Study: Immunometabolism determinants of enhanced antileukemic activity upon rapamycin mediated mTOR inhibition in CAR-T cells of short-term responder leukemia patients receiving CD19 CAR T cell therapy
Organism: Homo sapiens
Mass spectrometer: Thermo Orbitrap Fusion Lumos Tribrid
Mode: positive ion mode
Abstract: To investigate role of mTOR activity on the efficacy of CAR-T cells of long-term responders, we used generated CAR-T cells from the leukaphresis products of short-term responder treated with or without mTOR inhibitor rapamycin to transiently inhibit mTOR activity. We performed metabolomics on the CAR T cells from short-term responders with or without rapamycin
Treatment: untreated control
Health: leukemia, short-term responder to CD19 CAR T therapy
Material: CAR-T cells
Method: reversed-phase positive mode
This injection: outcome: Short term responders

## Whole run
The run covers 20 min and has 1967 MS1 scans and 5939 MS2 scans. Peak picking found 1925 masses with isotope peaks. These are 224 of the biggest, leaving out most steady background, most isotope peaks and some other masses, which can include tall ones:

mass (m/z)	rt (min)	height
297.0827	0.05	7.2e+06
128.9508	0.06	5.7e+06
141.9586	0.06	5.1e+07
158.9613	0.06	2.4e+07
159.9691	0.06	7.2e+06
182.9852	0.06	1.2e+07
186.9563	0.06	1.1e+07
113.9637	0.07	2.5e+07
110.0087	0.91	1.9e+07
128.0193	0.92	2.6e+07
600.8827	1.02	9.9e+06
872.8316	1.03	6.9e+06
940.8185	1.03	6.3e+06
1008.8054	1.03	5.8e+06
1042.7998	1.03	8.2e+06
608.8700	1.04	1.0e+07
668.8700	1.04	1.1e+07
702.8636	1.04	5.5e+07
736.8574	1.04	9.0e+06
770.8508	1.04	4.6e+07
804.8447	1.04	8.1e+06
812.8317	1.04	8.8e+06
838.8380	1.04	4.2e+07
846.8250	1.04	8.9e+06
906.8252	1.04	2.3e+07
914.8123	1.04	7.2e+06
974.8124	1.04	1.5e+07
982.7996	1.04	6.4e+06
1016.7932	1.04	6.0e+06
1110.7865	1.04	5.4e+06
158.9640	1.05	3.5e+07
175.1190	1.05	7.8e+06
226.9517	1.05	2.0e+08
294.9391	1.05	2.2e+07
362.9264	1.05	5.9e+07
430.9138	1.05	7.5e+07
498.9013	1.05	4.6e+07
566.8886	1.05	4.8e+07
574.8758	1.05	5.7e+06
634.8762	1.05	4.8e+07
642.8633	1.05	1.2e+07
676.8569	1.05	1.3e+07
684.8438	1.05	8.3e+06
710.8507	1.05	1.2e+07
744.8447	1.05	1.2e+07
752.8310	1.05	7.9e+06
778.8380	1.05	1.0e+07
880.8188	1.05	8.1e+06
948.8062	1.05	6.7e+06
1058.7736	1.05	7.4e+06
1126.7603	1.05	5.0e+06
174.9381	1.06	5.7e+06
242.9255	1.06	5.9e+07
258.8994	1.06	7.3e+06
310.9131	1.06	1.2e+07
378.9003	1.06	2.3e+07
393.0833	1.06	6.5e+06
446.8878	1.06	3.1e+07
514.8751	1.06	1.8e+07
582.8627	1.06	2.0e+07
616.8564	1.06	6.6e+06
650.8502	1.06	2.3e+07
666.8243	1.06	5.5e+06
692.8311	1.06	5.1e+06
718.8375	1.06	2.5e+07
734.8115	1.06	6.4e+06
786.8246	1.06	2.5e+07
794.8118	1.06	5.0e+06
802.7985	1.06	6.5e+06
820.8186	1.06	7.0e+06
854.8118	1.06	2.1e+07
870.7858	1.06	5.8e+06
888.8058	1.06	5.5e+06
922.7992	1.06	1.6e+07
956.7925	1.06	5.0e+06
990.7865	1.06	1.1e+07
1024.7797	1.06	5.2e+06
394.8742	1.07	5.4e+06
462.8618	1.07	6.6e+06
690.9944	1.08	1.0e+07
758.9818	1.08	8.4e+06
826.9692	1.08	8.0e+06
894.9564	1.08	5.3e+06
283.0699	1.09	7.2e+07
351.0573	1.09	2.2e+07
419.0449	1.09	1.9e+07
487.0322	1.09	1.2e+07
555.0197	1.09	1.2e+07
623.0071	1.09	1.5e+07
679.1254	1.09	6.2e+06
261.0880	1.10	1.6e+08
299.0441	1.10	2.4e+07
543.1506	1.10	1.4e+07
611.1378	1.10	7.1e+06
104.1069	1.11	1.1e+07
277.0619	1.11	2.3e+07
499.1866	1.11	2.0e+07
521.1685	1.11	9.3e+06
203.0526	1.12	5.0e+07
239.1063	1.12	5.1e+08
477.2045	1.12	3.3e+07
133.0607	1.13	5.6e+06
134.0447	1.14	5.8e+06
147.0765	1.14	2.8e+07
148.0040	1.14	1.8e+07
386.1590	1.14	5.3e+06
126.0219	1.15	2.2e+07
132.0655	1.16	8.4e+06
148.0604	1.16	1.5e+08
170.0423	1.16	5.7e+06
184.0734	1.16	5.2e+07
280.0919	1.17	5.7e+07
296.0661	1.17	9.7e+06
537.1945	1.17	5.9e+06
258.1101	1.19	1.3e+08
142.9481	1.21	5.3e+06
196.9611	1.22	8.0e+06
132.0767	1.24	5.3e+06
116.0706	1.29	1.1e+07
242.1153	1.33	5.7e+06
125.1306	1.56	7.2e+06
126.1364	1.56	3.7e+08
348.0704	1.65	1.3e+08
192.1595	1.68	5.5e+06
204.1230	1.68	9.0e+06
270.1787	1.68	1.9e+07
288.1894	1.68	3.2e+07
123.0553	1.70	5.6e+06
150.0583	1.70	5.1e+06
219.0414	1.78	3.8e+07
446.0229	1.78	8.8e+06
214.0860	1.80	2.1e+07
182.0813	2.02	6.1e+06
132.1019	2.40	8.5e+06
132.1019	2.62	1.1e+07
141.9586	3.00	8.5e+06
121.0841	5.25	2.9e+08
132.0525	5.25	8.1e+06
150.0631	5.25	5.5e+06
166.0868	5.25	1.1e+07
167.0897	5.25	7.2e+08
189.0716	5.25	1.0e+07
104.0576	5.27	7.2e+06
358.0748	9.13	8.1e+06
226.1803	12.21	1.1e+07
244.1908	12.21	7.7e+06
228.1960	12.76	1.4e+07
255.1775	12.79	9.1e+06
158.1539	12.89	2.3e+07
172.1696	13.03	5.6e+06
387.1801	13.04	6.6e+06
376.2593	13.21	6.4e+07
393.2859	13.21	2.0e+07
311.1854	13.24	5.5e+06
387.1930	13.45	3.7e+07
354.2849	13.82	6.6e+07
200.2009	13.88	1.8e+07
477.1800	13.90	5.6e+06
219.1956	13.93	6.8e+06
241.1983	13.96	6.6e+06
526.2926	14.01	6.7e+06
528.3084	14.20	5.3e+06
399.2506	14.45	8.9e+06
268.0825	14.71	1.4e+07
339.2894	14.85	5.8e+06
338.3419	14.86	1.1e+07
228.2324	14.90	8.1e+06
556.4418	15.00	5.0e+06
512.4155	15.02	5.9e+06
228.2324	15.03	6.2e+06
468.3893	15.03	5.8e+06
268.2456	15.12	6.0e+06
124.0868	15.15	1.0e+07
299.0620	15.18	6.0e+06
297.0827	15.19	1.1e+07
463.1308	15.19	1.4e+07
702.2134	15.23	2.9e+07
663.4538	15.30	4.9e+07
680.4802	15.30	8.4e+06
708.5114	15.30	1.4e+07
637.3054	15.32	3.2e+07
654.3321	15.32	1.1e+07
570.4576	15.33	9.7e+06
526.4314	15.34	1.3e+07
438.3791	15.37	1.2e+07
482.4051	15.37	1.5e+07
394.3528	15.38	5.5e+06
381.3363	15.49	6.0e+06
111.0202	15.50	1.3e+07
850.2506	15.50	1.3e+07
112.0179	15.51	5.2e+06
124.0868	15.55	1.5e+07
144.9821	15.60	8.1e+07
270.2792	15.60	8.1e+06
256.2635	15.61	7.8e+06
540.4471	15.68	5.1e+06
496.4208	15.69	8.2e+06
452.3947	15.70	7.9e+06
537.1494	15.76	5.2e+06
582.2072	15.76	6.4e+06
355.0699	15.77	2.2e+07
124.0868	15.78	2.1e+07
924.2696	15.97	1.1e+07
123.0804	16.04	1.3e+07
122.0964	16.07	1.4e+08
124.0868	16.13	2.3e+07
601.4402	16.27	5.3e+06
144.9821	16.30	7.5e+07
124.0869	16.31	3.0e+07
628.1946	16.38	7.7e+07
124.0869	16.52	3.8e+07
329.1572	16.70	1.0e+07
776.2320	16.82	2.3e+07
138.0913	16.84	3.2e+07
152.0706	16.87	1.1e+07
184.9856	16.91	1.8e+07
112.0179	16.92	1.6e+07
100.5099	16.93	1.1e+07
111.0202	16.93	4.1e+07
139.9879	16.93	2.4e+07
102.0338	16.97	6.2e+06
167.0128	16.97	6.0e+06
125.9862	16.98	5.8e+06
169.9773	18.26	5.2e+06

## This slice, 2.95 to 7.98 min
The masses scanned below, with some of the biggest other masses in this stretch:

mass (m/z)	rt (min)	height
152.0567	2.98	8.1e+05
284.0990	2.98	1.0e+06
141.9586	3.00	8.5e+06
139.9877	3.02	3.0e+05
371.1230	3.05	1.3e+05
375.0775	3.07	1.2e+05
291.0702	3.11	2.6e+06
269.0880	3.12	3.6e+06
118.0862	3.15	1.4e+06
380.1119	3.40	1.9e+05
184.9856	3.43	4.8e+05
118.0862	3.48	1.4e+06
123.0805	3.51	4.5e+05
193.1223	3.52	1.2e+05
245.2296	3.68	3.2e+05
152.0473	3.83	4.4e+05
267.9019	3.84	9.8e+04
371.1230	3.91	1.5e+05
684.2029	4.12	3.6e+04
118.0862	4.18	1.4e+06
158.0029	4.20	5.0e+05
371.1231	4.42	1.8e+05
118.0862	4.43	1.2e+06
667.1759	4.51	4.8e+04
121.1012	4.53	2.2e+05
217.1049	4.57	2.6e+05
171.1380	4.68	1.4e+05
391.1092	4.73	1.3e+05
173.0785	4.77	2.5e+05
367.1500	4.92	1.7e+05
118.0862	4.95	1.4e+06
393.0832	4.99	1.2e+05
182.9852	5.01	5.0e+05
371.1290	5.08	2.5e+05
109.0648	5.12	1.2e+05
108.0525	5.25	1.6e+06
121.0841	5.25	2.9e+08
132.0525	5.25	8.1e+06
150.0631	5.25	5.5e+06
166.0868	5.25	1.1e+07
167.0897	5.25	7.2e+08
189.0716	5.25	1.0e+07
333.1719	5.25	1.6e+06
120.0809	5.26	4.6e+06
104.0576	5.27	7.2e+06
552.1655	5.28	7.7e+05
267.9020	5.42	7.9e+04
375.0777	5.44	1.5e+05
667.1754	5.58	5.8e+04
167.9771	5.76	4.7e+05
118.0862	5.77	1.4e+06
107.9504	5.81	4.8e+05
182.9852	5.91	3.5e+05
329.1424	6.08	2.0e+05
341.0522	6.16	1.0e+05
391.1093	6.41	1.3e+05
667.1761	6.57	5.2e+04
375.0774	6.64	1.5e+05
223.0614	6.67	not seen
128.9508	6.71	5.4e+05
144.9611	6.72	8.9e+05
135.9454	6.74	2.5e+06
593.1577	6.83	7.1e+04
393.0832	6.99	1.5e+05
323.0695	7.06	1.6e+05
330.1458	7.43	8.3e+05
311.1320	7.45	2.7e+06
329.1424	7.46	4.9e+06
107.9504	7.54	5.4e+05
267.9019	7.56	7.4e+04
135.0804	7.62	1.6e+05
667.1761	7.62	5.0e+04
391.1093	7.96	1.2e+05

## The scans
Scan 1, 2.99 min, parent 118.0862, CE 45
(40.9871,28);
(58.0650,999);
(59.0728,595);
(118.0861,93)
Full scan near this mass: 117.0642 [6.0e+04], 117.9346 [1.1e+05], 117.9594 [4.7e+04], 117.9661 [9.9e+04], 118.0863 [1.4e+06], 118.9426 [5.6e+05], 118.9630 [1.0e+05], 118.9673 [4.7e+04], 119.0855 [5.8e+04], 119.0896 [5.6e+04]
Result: Ion formula C5H12NO2+; adduct and structure open. Class: Carboxylic acids and derivatives.
Assigned peaks:
- 118.0861: C5H12NO2+ (precursor)
- 58.0650: C3H8N+ (loss of C2H4O2)

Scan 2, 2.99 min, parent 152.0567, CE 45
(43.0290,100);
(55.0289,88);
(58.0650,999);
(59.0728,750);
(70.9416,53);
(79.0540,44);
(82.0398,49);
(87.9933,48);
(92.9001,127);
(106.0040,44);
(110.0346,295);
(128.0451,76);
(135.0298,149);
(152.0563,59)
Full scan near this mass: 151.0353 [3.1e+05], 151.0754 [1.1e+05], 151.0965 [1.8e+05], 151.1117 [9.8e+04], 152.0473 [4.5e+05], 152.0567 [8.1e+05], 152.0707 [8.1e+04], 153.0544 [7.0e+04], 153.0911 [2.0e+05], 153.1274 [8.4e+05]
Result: Ion formula C5H6N5O+; adduct and structure open. Possibly formed in the source. Much of the strong signal is not assigned to this ion.

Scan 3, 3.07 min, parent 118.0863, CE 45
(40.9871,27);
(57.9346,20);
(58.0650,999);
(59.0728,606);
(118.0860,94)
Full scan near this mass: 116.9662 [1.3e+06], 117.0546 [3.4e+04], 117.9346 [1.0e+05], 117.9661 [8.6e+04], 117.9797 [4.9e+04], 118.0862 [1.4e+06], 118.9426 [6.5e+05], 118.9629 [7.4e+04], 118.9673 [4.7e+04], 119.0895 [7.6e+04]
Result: Ion formula C5H12NO2+; adduct and structure open.
Assigned peaks:
- 118.0860: C5H12NO2+ (precursor)
- 58.0650: C3H8N+ (loss of C2H4O2)

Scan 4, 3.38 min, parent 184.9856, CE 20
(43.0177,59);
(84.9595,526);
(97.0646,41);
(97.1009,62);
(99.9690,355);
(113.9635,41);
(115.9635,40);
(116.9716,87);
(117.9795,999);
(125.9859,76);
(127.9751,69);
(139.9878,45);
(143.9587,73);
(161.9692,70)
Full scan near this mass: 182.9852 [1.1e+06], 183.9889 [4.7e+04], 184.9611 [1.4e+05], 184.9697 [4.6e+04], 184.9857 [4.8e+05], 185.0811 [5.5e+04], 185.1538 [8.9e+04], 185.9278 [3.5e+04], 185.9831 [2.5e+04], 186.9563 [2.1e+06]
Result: Likely inorganic or metal-containing ion.

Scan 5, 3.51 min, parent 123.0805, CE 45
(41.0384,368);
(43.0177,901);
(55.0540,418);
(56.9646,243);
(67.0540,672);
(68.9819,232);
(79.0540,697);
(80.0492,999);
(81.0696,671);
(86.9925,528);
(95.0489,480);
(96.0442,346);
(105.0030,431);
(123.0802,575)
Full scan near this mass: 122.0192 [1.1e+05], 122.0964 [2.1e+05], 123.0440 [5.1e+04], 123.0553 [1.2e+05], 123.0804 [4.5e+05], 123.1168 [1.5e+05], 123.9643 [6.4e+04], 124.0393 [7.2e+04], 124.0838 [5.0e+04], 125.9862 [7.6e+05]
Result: Ion C8H11O+, likely [M+H]+ of C8H10O; structure open.
Assigned peaks:
- 123.0802: C8H11O+ (precursor)
- 95.0489: C6H7O+ (loss of C2H4)
- 81.0696: C6H9+ (loss of C2H2O)
- 79.0540: C6H7+ (loss of C2H4O)
- 67.0540: C5H7+ (loss of C3H4O)
- 55.0540: C4H7+ (loss of C4H4O)
- 43.0177: C2H3O+ (loss of C6H8)
- 41.0384: C3H5+ (loss of C5H6O)
Candidates for C8H10O [M+H]+, with the chance of each:
- 0.05 1-Phenylethanol, CC(O)c1ccccc1
- 0.04 2,6-Xylenol, Cc1cccc(C)c1O
- 0.04 2,3-dimethylphenol, Cc1cccc(O)c1C
- 0.03 3,4-Xylenol, Cc1ccc(O)cc1C
- 0.84 not listed

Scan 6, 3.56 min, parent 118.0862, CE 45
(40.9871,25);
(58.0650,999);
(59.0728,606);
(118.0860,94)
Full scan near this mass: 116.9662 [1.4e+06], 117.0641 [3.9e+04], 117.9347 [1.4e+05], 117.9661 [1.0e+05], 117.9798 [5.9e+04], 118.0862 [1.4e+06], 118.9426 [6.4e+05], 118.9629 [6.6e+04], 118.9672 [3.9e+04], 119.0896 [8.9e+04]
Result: Ion formula C5H12NO2+; adduct and structure open. Class: Carboxylic acids and derivatives.
Assigned peaks:
- 118.0860: C5H12NO2+ (precursor)
- 58.0650: C3H8N+ (loss of C2H4O2)

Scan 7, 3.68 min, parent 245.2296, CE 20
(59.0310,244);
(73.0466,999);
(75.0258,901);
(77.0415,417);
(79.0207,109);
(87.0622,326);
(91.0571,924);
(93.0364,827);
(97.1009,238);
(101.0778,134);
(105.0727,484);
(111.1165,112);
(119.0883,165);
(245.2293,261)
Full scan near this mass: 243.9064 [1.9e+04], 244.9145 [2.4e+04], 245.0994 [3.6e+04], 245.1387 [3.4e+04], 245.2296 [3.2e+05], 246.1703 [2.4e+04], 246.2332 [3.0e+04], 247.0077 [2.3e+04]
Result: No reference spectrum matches. Formula: undetermined.

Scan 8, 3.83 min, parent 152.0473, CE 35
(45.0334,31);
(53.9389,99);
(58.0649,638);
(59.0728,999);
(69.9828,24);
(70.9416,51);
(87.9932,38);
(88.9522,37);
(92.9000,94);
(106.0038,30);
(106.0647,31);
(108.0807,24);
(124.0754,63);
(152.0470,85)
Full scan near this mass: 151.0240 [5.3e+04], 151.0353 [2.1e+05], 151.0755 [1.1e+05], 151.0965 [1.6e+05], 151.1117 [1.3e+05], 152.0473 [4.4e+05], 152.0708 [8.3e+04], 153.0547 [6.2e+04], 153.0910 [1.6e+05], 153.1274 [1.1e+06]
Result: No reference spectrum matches. Formula candidates: C5H11ClNO2+ 0.28. By mass alone: 58.0649 C3H8N+.

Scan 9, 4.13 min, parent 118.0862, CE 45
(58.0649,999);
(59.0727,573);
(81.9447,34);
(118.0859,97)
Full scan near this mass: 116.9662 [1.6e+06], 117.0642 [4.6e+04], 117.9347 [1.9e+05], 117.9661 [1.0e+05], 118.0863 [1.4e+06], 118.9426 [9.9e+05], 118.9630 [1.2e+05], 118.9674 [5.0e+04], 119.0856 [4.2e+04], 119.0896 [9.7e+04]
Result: Ion formula C5H12NO2+; adduct and structure open. Class: Carboxylic acids and derivatives.
Assigned peaks:
- 118.0859: C5H12NO2+ (precursor)
- 58.0649: C3H8N+ (loss of C2H4O2)

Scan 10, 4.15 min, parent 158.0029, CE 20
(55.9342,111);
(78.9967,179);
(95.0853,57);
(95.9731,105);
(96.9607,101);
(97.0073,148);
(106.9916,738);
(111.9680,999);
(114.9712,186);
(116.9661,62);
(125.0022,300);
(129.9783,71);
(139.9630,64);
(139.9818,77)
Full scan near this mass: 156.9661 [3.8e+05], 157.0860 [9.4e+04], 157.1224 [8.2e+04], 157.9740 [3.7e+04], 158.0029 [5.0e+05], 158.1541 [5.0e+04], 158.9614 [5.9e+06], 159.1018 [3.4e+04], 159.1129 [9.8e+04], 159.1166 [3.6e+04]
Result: Likely inorganic or metal-containing ion. A better scan would help confirm this.

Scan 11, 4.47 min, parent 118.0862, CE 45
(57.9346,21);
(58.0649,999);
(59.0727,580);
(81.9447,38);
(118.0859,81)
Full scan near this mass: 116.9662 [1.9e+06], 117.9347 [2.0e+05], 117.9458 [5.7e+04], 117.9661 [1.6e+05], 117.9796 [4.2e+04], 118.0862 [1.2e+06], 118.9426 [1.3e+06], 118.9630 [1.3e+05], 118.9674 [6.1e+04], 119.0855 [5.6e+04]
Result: Ion formula C5H12NO2+; adduct and structure open.
Assigned peaks:
- 118.0859: C5H12NO2+ (precursor)
- 58.0649: C3H8N+ (loss of C2H4O2)

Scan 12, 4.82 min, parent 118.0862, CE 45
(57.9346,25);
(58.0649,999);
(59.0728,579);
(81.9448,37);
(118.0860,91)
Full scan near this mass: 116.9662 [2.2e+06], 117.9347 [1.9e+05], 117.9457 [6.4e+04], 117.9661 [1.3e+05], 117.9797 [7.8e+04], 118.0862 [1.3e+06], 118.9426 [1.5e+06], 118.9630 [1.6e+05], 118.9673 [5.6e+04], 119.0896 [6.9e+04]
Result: Ion formula C5H12NO2+; adduct and structure open.
Assigned peaks:
- 118.0860: C5H12NO2+ (precursor)
- 58.0649: C3H8N+ (loss of C2H4O2)

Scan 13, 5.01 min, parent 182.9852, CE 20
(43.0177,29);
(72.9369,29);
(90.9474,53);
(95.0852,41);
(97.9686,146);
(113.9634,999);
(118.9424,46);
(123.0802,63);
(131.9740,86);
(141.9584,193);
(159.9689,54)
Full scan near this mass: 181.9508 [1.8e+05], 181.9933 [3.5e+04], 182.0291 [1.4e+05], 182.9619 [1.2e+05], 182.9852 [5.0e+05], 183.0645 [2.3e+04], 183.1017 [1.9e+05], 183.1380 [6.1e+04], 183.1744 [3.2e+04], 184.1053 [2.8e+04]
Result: Likely inorganic or metal-containing ion.

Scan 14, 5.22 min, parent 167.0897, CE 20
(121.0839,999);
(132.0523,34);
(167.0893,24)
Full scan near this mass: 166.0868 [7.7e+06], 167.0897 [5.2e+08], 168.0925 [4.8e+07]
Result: Ion formula C9H12NO2+; adduct and structure open. The selected precursor is its M+1 isotope peak.

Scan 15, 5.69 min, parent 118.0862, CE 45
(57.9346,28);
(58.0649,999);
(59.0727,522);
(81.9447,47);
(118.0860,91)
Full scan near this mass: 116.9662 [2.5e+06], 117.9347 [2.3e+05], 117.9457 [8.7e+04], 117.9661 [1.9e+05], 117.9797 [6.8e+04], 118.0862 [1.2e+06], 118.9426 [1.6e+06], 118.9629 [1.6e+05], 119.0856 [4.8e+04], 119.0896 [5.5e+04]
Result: Ion formula C5H12NO2+; adduct and structure open.
Assigned peaks:
- 118.0860: C5H12NO2+ (precursor)
- 58.0649: C3H8N+ (loss of C2H4O2)

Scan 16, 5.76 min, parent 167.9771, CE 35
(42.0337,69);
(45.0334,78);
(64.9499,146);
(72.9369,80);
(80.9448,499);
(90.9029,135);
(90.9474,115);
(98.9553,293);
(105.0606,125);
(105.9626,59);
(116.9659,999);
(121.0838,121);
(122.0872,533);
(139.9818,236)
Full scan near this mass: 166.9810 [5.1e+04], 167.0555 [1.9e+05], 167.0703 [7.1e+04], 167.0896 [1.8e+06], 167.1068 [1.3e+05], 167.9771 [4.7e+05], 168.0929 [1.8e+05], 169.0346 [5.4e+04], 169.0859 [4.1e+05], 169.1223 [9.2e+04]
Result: Likely inorganic or metal-containing ion.

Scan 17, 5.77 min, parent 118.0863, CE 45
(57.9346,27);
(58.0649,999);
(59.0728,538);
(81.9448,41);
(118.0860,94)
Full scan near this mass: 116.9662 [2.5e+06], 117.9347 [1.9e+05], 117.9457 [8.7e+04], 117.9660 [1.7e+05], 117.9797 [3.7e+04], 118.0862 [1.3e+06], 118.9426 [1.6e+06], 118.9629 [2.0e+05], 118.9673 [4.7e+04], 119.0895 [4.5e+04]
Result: Ion formula C5H12NO2+; adduct and structure open. Class: Carboxylic acids and derivatives.
Assigned peaks:
- 118.0860: C5H12NO2+ (precursor)
- 58.0649: C3H8N+ (loss of C2H4O2)

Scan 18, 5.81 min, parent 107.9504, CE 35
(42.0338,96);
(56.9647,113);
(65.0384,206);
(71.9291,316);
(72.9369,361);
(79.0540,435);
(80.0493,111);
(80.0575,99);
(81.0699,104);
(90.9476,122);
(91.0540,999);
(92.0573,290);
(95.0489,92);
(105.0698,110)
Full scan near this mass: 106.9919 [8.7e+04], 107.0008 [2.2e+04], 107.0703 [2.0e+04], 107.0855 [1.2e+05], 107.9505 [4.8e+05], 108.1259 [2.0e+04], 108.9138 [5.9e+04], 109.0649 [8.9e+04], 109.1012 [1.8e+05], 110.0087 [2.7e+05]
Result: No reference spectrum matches. Formula: undetermined. Losses from the precursor: 2 H2O to 71.9291.

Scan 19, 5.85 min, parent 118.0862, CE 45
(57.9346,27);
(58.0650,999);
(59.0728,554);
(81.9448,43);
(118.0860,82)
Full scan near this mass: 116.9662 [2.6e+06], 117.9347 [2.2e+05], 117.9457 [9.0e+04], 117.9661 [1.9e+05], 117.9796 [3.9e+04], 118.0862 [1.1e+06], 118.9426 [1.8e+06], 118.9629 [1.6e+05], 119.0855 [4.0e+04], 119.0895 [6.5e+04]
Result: Ion formula C5H12NO2+; adduct and structure open. Class: Carboxylic acids and derivatives.
Assigned peaks:
- 118.0860: C5H12NO2+ (precursor)
- 58.0650: C3H8N+ (loss of C2H4O2)

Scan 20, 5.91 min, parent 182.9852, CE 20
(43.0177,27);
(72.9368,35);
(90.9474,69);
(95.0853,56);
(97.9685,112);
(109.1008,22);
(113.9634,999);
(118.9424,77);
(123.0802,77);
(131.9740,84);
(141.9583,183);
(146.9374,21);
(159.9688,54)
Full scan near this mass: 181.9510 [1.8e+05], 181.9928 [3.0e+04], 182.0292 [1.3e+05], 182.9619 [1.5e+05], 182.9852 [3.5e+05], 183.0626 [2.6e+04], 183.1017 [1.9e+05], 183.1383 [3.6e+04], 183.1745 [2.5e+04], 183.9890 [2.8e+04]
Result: Likely inorganic or metal-containing ion. The spectrum may be mixed.

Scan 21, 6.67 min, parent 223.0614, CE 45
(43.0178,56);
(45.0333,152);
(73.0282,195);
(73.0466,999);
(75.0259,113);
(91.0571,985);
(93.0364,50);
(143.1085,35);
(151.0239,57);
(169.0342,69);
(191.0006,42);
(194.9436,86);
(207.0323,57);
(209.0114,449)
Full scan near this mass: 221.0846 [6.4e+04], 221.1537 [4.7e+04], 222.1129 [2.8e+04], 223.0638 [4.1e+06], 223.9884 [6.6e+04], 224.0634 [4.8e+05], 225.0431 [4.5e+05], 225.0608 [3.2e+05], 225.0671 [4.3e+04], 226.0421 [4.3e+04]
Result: Probably not a sample metabolite as such: aluminium adduct ion, AlC4H12N4O5+.

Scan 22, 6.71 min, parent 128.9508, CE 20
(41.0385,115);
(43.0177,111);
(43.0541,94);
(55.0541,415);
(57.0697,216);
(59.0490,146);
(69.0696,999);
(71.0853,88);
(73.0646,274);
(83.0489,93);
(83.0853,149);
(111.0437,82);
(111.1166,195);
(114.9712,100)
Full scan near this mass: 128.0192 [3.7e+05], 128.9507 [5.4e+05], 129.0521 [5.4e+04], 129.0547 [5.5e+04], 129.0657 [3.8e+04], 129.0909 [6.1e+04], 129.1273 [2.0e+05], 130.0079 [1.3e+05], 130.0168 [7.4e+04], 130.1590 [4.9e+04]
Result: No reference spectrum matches. Formula: undetermined.

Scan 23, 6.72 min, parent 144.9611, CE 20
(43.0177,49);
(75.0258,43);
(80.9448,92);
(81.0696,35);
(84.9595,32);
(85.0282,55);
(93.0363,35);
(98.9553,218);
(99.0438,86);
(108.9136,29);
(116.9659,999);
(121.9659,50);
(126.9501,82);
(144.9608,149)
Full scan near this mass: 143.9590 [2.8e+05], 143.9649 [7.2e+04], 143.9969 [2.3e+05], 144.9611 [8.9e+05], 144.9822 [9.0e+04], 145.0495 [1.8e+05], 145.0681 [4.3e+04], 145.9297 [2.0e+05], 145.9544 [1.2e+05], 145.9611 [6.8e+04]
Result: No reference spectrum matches. Formula: undetermined. Losses from the precursor: CO to 116.9659, CH2O2 to 98.9553.

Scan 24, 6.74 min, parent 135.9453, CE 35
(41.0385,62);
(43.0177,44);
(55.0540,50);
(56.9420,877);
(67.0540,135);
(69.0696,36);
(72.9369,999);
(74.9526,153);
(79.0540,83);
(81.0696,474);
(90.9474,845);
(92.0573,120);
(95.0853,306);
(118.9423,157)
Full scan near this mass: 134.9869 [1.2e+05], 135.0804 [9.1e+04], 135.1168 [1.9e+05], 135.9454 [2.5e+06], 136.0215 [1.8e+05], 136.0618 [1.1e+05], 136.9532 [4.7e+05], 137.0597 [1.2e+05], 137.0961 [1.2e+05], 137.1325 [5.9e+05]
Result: Probably not a sample metabolite as such: iron adduct ion, FeCH4O4+.

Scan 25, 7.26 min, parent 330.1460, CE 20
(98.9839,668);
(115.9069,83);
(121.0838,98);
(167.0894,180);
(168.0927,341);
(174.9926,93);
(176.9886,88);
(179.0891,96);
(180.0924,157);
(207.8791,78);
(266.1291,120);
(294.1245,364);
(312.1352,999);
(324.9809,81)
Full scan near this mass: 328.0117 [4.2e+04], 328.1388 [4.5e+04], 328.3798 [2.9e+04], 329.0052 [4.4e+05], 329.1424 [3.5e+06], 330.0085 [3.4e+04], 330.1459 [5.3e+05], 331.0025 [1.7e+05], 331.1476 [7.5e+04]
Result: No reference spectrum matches. Formula candidates: C12H25N3NaO4S+ 0.19. Losses from the precursor: H2O to 312.1352, 2 H2O to 294.1245, CH2O2 + H2O to 266.1291, C6H10O5 to 168.0927.

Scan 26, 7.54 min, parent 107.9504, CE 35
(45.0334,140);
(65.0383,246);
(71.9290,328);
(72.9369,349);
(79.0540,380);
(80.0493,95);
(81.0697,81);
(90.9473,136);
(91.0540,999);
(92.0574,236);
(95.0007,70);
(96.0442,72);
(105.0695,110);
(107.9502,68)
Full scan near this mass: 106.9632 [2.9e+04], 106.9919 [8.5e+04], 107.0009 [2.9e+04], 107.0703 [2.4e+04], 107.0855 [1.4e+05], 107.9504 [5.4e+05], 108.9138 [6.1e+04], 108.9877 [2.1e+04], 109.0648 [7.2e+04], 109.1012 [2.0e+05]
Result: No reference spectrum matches. Formula: undetermined. Losses from the precursor: 2 H2O to 71.9290.

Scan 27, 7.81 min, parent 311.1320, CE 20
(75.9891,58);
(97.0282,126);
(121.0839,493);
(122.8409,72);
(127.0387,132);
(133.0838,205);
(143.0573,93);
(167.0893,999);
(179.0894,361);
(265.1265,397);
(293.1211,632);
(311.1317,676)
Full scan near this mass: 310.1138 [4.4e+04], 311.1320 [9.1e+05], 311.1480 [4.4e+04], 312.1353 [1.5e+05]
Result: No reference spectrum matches. Formula: undetermined. Losses from the precursor: H2O to 293.1211, CH2O2 to 265.1265, C5H8O4 to 179.0894. By mass alone: 127.0387 C6H7O3+, 97.0282 C5H5O2+.

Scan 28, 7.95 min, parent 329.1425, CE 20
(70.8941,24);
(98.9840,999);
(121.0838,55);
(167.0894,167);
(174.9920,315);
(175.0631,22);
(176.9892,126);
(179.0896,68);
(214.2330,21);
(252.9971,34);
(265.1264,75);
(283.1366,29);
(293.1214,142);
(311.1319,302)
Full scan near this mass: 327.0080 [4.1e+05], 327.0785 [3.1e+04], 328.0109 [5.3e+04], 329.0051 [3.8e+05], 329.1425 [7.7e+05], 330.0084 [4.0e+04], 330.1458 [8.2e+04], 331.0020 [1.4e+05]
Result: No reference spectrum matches. Formula: undetermined. Losses from the precursor: H2O to 311.1319, 2 H2O to 293.1214, C6H10O5 to 167.0894.

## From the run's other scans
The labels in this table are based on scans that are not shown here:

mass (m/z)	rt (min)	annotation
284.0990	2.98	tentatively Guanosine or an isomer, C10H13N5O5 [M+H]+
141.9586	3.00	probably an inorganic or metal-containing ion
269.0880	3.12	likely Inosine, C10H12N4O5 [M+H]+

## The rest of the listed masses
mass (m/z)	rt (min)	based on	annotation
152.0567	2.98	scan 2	probably C5H6N5O+ (the spectrum may be mixed)
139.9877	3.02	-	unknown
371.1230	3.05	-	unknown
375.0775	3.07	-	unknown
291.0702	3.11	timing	probably [M+Na]+ of the molecule that gives 269.0880 (likely Inosine)
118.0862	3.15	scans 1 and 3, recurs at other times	C5H12NO2+ (perhaps background, or a peak's tail)
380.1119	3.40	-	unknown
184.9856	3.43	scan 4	probably an inorganic or metal-containing ion
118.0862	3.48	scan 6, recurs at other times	C5H12NO2+ (perhaps background, or a peak's tail)
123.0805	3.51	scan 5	probably C8H10O [M+H]+
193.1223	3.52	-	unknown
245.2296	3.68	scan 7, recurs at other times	unknown (perhaps background, or a peak's tail)
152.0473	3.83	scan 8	unknown
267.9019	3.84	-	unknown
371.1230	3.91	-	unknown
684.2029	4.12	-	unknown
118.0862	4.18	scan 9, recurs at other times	C5H12NO2+ (perhaps background, or a peak's tail)
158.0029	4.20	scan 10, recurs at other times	probably an inorganic or metal-containing ion (perhaps background, or a peak's tail)
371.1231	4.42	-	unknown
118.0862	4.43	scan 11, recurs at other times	C5H12NO2+ (perhaps background, or a peak's tail)
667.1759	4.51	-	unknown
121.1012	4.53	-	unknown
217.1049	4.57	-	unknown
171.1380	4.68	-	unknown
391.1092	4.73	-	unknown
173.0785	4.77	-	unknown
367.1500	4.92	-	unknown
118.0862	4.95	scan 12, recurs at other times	C5H12NO2+ (perhaps background, or a peak's tail)
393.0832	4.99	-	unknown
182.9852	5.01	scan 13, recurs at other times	probably an inorganic or metal-containing ion (perhaps background, or a peak's tail)
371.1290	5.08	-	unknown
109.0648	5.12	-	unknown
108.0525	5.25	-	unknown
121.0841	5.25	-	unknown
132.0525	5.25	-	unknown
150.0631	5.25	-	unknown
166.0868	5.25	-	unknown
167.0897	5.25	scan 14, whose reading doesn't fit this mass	unknown
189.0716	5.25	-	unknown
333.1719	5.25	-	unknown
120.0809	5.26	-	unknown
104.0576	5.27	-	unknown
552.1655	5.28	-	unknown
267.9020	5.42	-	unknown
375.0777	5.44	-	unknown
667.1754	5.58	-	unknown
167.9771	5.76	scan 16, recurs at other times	probably an inorganic or metal-containing ion (perhaps background, or a peak's tail)
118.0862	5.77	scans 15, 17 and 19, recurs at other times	C5H12NO2+ (perhaps background, or a peak's tail)
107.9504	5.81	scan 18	unknown
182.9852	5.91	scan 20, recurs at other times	probably an inorganic or metal-containing ion (perhaps background, or a peak's tail)
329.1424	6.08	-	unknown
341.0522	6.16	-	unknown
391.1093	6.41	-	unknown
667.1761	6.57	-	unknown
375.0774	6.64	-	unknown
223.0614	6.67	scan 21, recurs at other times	probably an aluminium adduct ion (not in the survey scan, so doubtful) (perhaps background, or a peak's tail)
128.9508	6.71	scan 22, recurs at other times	unknown (perhaps background, or a peak's tail)
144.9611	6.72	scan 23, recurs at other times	unknown (perhaps background, or a peak's tail)
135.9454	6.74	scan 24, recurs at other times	probably an iron adduct ion (perhaps background, or a peak's tail)
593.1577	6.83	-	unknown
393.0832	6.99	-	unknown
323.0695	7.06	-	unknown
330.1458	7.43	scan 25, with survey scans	probably an isotope peak of 329.1424
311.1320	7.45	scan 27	unknown
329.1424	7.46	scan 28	unknown
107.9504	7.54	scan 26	unknown
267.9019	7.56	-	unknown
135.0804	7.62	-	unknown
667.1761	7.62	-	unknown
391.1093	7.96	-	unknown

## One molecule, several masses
- At 3.12 min, 2 masses probably come from one molecule, likely Inosine (C10H12N4O5): 269.0880 [M+H]+ and 291.0702 [M+Na]+.